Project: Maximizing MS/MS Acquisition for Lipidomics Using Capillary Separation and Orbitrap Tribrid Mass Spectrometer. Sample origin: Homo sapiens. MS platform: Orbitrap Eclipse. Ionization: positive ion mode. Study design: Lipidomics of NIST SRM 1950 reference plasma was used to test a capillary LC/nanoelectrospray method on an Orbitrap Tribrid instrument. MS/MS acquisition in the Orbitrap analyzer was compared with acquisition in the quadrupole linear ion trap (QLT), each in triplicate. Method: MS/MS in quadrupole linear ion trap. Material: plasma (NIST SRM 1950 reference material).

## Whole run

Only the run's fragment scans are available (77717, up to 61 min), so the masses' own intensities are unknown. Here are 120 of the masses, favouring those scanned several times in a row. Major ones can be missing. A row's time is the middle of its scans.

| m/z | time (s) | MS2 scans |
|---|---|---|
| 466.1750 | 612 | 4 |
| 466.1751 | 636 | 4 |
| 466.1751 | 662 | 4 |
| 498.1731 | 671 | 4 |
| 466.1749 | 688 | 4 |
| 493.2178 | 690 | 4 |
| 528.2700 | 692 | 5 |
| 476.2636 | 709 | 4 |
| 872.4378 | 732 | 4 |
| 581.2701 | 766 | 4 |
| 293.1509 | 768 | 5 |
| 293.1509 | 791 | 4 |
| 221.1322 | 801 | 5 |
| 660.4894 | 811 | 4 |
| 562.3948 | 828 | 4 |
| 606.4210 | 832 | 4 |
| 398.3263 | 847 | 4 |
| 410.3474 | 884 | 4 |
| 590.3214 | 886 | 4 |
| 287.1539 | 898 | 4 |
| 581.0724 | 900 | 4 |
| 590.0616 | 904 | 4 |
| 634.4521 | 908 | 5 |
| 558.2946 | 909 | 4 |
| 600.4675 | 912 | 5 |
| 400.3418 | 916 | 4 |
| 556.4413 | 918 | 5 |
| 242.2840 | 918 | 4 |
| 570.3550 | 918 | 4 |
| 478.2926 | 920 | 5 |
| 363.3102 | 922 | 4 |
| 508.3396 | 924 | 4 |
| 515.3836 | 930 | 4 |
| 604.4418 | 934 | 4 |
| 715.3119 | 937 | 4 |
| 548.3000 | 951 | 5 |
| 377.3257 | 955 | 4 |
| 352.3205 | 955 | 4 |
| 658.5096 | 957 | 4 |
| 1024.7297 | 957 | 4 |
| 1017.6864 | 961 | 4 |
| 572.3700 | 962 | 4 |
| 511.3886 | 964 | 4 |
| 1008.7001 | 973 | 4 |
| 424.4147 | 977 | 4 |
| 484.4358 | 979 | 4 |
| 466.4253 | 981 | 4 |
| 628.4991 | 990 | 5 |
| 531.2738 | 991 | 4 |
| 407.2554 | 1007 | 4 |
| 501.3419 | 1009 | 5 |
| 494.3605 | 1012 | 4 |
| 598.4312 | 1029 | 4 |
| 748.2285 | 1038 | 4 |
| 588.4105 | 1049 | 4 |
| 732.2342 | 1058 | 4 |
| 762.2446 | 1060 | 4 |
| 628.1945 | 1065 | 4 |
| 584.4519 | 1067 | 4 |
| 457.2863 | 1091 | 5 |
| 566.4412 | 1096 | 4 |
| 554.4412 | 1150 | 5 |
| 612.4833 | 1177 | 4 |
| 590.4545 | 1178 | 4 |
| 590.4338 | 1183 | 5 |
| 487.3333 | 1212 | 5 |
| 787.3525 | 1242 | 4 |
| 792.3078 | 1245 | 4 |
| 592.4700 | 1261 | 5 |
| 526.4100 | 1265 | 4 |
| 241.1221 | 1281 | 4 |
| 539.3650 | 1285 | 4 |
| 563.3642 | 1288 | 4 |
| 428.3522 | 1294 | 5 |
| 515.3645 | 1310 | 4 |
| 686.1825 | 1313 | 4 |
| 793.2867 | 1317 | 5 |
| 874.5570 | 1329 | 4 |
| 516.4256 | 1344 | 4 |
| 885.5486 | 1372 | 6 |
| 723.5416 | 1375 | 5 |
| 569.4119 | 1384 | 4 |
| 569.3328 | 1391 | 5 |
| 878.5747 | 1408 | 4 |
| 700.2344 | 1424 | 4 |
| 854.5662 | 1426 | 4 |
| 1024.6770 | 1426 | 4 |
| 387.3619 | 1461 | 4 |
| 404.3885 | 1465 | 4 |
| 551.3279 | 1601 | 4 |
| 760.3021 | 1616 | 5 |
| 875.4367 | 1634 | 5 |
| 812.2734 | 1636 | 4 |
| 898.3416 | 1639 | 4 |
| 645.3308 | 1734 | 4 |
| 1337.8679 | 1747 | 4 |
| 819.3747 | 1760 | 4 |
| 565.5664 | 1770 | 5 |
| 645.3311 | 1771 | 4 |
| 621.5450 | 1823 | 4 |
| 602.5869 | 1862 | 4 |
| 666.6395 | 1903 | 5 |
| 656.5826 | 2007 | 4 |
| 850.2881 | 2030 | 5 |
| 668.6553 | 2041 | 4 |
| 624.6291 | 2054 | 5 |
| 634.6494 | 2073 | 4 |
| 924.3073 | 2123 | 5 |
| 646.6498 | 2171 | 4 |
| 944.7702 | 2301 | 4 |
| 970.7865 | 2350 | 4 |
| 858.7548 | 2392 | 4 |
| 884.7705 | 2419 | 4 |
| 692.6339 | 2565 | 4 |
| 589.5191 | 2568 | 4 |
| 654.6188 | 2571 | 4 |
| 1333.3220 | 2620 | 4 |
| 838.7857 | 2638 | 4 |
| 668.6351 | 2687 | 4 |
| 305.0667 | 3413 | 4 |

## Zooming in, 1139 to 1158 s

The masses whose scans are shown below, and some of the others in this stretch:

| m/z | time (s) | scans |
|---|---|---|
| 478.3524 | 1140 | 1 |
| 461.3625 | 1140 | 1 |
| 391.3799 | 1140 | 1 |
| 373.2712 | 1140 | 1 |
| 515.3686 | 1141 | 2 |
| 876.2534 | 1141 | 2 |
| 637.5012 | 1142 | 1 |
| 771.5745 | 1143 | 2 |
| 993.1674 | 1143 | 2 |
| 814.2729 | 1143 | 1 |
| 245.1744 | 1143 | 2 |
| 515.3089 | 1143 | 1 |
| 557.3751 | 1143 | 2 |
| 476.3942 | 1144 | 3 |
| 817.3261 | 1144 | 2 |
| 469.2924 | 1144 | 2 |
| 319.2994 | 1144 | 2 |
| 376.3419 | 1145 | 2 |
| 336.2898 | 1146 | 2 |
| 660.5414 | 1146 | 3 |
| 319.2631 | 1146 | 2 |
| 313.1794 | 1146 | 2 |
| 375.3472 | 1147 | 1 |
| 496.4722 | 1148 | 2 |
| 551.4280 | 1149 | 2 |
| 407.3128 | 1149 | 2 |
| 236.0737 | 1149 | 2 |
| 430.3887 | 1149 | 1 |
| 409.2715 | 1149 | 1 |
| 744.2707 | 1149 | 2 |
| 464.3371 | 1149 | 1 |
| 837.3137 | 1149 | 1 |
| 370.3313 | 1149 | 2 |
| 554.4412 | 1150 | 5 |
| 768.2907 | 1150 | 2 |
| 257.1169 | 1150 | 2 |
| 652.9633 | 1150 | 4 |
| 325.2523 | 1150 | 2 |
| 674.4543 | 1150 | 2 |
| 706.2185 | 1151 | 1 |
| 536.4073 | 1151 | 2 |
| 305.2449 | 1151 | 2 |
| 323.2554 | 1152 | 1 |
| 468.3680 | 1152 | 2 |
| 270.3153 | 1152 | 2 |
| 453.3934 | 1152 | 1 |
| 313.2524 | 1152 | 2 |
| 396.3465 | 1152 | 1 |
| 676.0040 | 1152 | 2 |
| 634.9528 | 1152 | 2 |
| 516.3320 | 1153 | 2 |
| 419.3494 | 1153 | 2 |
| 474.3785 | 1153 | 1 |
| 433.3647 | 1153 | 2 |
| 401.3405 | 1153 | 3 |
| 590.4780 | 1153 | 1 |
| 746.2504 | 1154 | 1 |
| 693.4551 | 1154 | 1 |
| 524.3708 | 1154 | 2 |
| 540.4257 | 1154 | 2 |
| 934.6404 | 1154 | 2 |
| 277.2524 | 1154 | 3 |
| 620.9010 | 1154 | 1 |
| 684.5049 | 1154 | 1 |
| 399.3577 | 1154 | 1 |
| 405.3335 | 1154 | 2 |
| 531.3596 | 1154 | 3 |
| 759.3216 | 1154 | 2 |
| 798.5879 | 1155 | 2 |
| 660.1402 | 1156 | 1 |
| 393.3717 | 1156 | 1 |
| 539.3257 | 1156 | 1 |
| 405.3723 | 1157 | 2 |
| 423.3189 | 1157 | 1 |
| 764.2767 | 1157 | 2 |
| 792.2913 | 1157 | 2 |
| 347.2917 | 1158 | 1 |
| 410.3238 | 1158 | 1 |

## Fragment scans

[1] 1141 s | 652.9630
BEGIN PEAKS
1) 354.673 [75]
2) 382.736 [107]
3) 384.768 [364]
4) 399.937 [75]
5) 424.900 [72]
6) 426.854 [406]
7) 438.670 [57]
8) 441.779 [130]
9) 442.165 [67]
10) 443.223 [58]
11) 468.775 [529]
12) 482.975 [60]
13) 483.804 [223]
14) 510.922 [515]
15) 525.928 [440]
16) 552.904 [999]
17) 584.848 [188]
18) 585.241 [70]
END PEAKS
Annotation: Reads as inorganic or metal-containing ion. Estimated probability 0.65.

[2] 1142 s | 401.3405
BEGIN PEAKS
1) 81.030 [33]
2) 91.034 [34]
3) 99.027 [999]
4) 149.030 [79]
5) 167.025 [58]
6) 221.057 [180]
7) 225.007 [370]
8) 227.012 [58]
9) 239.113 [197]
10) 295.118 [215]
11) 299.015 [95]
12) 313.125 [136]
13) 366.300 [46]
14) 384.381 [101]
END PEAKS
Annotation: Tentative composition C27H45O2+. This scan alone may not settle the call. Much of the strong signal is not assigned to this ion.

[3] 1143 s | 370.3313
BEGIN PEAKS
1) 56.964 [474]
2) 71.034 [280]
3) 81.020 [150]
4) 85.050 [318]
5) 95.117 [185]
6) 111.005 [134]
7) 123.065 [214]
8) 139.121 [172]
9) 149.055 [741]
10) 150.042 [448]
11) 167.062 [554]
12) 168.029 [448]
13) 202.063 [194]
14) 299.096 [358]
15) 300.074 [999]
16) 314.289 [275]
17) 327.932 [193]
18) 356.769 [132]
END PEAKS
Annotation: Tentative composition C22H44NO3+.

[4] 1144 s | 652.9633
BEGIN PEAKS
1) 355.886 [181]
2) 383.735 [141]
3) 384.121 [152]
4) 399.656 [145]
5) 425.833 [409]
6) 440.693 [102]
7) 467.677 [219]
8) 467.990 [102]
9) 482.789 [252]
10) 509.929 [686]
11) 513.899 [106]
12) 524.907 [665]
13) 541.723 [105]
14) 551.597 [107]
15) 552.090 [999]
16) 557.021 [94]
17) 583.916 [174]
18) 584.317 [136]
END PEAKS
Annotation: Reads as inorganic or metal-containing ion. Estimated probability 0.65.

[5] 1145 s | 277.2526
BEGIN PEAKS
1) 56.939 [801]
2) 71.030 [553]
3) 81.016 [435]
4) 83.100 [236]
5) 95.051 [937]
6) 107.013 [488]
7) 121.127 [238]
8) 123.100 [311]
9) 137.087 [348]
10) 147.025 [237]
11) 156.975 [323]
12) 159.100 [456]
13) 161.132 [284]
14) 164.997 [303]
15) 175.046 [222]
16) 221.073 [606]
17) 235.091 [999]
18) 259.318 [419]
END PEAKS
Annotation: Tentative composition C19H33O+. Much of the strong signal is not assigned to this ion.

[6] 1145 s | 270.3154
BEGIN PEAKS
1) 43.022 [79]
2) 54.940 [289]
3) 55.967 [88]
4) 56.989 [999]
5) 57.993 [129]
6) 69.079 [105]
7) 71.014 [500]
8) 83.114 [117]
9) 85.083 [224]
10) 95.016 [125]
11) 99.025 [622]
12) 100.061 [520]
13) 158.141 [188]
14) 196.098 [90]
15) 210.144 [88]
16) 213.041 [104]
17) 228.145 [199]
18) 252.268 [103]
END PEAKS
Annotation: Tentative composition C18H40N+. Much of the strong signal is not assigned to this ion.

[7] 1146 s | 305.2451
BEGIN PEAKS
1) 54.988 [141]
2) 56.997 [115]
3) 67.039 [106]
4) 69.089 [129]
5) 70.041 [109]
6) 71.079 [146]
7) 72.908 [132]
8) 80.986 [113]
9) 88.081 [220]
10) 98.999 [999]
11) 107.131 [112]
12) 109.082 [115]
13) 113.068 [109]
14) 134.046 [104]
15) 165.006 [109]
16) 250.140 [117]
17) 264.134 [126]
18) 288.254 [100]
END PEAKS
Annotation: Unassigned.

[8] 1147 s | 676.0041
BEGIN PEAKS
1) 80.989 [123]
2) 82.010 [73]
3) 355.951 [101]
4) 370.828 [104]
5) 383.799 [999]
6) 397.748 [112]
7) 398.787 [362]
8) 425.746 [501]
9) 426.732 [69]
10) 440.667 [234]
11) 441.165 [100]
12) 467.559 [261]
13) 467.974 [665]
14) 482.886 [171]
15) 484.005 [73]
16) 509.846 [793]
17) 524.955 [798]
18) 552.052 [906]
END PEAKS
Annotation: Reads as inorganic or metal-containing ion. Estimated probability 0.65.

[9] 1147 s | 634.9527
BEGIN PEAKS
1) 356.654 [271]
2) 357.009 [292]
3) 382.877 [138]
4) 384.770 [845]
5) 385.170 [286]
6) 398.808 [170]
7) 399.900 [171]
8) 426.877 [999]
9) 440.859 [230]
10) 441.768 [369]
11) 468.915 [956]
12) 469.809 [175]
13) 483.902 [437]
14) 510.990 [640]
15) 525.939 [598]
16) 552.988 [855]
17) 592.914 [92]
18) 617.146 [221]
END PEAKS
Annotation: Reads as inorganic or metal-containing ion. Estimated probability 0.65.

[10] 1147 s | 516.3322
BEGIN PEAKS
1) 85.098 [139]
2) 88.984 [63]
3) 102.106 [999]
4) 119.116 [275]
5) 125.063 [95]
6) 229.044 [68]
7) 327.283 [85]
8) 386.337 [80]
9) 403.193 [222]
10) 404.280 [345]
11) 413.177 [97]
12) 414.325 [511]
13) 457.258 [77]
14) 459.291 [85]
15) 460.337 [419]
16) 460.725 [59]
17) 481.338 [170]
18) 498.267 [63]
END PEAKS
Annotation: No annotation.

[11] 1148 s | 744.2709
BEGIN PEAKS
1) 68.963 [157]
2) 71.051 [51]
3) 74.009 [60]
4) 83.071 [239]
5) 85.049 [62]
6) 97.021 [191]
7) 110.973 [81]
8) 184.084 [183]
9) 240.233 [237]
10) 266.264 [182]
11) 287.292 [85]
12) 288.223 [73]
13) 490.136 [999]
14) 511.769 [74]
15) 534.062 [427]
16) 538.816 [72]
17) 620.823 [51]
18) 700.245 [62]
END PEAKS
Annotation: Tentative composition C33H46NO18+. This scan alone may not settle the call.

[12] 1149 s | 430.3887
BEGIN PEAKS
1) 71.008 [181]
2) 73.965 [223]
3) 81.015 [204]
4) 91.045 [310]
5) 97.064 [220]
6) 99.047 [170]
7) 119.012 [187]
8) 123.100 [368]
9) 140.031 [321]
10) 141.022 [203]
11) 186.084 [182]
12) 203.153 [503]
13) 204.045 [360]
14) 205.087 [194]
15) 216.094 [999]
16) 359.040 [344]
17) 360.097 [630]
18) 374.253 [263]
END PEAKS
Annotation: Tentative composition C25H52NO4+.

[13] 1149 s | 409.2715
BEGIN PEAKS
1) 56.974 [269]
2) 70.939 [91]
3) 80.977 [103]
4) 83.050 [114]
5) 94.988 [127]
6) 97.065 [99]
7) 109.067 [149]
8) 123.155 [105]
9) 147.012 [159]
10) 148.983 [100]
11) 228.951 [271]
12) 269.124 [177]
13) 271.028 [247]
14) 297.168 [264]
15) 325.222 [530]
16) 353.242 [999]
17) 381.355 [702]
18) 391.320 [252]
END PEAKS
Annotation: No annotation.

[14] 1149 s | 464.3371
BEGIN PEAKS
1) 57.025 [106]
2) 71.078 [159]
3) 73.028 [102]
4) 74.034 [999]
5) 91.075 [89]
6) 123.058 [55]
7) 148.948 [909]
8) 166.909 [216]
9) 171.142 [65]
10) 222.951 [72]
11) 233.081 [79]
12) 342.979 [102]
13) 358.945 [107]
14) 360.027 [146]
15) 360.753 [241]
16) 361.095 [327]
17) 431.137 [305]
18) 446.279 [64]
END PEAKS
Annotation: Tentative composition C27H46NO5+. Much of the strong signal is not assigned to this ion.

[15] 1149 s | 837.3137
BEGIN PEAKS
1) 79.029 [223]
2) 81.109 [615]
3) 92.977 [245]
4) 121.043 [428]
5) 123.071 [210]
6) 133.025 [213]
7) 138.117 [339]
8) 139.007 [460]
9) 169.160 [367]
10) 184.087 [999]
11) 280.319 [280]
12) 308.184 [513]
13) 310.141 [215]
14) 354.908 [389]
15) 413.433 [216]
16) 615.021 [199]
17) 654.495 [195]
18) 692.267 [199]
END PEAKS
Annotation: No confident match or formula.

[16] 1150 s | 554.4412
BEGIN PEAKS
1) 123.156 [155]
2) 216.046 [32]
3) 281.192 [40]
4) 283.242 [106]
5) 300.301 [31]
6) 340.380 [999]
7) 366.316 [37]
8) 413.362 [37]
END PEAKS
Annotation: Ion formula C32H60NO6+; adduct and structure open. This scan alone may not settle the call.

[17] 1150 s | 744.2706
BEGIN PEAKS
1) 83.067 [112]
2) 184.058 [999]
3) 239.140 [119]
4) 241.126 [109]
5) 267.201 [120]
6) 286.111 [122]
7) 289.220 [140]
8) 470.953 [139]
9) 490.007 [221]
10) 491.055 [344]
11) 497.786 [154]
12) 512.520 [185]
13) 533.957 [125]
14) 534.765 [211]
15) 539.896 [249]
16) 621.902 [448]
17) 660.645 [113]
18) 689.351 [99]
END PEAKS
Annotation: Tentative composition C33H46NO18+. Much of the strong signal is not assigned to this ion.

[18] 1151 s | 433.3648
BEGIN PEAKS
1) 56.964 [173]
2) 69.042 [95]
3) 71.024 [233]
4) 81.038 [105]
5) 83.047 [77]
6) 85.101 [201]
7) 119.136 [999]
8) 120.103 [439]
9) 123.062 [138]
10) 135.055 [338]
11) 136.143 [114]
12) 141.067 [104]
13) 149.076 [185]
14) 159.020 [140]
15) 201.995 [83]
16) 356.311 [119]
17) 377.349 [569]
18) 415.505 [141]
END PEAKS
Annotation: No confident match or formula.

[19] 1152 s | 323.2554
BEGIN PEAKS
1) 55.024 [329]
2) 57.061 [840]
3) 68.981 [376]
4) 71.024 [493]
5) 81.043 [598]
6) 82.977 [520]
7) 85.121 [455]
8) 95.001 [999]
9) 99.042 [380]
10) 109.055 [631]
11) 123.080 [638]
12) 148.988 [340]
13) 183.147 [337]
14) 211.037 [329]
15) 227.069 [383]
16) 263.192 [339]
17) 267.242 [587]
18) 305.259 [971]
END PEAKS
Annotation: No annotation.

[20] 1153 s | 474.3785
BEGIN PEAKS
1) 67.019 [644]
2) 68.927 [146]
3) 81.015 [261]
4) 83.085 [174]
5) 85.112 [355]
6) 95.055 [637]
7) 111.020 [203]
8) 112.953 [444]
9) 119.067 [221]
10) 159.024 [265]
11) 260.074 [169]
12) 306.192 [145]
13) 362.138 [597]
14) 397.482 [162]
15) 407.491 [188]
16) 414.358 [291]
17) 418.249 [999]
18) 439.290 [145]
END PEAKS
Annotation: Not annotated.

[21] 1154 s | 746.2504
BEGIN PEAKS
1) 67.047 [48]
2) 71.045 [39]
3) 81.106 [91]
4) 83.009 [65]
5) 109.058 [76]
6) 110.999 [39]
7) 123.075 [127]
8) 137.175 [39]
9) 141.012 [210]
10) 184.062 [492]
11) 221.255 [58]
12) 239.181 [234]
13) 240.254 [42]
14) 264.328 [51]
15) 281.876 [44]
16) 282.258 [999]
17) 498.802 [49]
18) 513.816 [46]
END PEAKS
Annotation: Tentative composition C32H44NO19+. This scan alone may not settle the call.

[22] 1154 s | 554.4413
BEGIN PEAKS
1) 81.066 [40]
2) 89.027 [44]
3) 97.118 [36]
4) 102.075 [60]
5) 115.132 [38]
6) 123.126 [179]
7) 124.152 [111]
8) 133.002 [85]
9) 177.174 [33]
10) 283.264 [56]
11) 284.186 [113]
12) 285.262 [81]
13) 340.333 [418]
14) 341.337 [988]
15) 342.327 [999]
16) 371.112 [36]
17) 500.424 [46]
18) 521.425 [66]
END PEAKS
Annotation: Ion formula C32H60NO6+; adduct and structure open. Estimated probability 0.94. Class: Fatty Acyls. This scan alone may not settle the call.
Peaks:
342.327 = C25H42+•

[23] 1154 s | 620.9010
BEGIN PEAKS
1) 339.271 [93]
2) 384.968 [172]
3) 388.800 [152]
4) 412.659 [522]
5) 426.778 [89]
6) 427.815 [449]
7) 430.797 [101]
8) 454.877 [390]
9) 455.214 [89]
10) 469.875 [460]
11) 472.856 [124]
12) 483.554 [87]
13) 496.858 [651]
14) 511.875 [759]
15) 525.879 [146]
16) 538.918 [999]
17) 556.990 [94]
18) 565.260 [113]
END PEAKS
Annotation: Reads as inorganic or metal-containing ion. Estimated probability 0.65.

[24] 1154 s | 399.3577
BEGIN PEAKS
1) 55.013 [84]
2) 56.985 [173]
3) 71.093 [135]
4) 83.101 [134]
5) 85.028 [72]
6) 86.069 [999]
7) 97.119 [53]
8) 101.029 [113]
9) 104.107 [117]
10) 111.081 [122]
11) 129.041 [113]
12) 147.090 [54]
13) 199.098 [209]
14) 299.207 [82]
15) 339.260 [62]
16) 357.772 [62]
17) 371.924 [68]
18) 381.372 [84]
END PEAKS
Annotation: No annotation.

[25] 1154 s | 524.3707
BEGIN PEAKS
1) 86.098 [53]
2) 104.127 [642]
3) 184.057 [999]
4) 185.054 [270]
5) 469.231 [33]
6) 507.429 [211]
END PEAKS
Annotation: Tentative composition C26H55NO7P+.

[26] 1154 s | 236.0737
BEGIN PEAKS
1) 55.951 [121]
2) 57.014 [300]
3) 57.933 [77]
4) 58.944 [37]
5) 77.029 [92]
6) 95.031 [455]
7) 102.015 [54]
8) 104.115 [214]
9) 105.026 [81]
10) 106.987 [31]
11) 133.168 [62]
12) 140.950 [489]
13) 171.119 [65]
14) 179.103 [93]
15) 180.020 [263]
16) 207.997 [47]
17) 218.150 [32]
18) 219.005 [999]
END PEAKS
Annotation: Tentative composition C12H14NO2S+. This scan alone may not settle the call. Much of the strong signal is not assigned to this ion.

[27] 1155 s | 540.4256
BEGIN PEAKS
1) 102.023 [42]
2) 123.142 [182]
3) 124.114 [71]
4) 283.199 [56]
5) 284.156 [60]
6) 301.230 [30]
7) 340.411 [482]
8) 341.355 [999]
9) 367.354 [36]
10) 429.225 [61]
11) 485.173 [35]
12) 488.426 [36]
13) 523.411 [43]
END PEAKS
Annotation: Ion formula C31H58NO6+; adduct and structure open. This scan alone may not settle the call. Much of the strong signal is not assigned to this ion.

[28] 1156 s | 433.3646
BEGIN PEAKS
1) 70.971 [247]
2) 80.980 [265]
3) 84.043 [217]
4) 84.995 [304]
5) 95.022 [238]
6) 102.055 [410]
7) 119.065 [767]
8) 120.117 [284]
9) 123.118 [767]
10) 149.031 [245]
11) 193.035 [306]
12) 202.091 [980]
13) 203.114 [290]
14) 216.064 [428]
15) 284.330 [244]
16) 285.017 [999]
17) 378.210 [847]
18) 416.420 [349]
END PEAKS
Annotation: No confident match or formula.

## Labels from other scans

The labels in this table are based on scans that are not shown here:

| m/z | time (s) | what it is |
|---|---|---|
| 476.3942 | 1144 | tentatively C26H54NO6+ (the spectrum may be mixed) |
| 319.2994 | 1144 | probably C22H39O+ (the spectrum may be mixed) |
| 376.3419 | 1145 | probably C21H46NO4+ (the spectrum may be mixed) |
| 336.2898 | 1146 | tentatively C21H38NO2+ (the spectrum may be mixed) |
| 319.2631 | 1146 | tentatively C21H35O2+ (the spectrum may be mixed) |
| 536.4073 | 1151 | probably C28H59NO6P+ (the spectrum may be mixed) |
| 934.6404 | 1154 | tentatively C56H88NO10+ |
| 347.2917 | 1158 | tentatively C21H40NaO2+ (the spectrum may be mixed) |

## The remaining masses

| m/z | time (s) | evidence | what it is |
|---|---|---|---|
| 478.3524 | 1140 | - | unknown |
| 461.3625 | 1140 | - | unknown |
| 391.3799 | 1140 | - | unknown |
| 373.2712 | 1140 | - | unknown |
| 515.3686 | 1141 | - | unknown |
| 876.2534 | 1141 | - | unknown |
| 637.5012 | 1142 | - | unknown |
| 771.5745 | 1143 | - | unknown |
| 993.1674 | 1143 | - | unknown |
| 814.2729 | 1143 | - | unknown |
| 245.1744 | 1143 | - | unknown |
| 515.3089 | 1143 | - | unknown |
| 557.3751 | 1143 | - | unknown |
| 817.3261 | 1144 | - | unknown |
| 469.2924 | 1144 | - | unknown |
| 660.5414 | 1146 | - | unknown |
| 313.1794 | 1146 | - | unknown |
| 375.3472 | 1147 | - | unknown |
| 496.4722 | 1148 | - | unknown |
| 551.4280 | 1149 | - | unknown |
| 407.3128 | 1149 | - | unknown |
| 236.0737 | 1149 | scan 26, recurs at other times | tentatively C12H14NO2S+ (the spectrum may be mixed) (perhaps background, or a peak's tail) |
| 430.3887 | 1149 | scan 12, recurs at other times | tentatively C25H52NO4+ (perhaps background, or a peak's tail) |
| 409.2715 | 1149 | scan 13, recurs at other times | unknown (perhaps background, or a peak's tail) |
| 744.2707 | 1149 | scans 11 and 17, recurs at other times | tentatively C33H46NO18+ (perhaps background, or a peak's tail) |
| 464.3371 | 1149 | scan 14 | tentatively C27H46NO5+ (the spectrum may be mixed) |
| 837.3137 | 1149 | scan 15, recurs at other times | unknown (perhaps background, or a peak's tail) |
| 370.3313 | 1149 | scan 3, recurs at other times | tentatively C22H44NO3+ (perhaps background, or a peak's tail) |
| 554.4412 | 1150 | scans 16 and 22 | probably C32H60NO6+ |
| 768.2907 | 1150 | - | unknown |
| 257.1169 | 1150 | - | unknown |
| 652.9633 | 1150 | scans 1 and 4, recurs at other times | probably an inorganic or metal-containing ion (perhaps background, or a peak's tail) |
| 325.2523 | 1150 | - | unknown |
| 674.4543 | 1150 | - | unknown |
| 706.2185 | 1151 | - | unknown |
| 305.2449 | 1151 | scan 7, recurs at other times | unknown (perhaps background, or a peak's tail) |
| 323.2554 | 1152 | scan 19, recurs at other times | unknown (perhaps background, or a peak's tail) |
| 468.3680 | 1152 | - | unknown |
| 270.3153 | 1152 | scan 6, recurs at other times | tentatively C18H40N+ (the spectrum may be mixed) (perhaps background, or a peak's tail) |
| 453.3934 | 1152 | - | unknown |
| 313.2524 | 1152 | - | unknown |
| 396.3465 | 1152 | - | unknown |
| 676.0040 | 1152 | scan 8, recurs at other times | probably an inorganic or metal-containing ion (perhaps background, or a peak's tail) |
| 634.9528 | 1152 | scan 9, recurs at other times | probably an inorganic or metal-containing ion (perhaps background, or a peak's tail) |
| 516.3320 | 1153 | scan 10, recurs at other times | unknown (perhaps background, or a peak's tail) |
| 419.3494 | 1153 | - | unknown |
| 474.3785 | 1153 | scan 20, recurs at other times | unknown (perhaps background, or a peak's tail) |
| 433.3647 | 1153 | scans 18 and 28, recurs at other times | unknown (perhaps background, or a peak's tail) |
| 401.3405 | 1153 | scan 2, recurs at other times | tentatively C27H45O2+ (the spectrum may be mixed) (perhaps background, or a peak's tail) |
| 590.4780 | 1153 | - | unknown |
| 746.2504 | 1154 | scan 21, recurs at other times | tentatively C32H44NO19+ (perhaps background, or a peak's tail) |
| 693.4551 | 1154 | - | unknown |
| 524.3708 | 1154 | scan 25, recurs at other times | tentatively C26H55NO7P+ (perhaps background, or a peak's tail) |
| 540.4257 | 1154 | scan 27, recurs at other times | probably C31H58NO6+ (the spectrum may be mixed) (perhaps background, or a peak's tail) |
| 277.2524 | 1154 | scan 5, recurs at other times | tentatively C19H33O+ (the spectrum may be mixed) (perhaps background, or a peak's tail) |
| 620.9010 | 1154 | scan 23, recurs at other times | probably an inorganic or metal-containing ion (perhaps background, or a peak's tail) |
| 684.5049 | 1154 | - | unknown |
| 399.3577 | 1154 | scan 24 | unknown |
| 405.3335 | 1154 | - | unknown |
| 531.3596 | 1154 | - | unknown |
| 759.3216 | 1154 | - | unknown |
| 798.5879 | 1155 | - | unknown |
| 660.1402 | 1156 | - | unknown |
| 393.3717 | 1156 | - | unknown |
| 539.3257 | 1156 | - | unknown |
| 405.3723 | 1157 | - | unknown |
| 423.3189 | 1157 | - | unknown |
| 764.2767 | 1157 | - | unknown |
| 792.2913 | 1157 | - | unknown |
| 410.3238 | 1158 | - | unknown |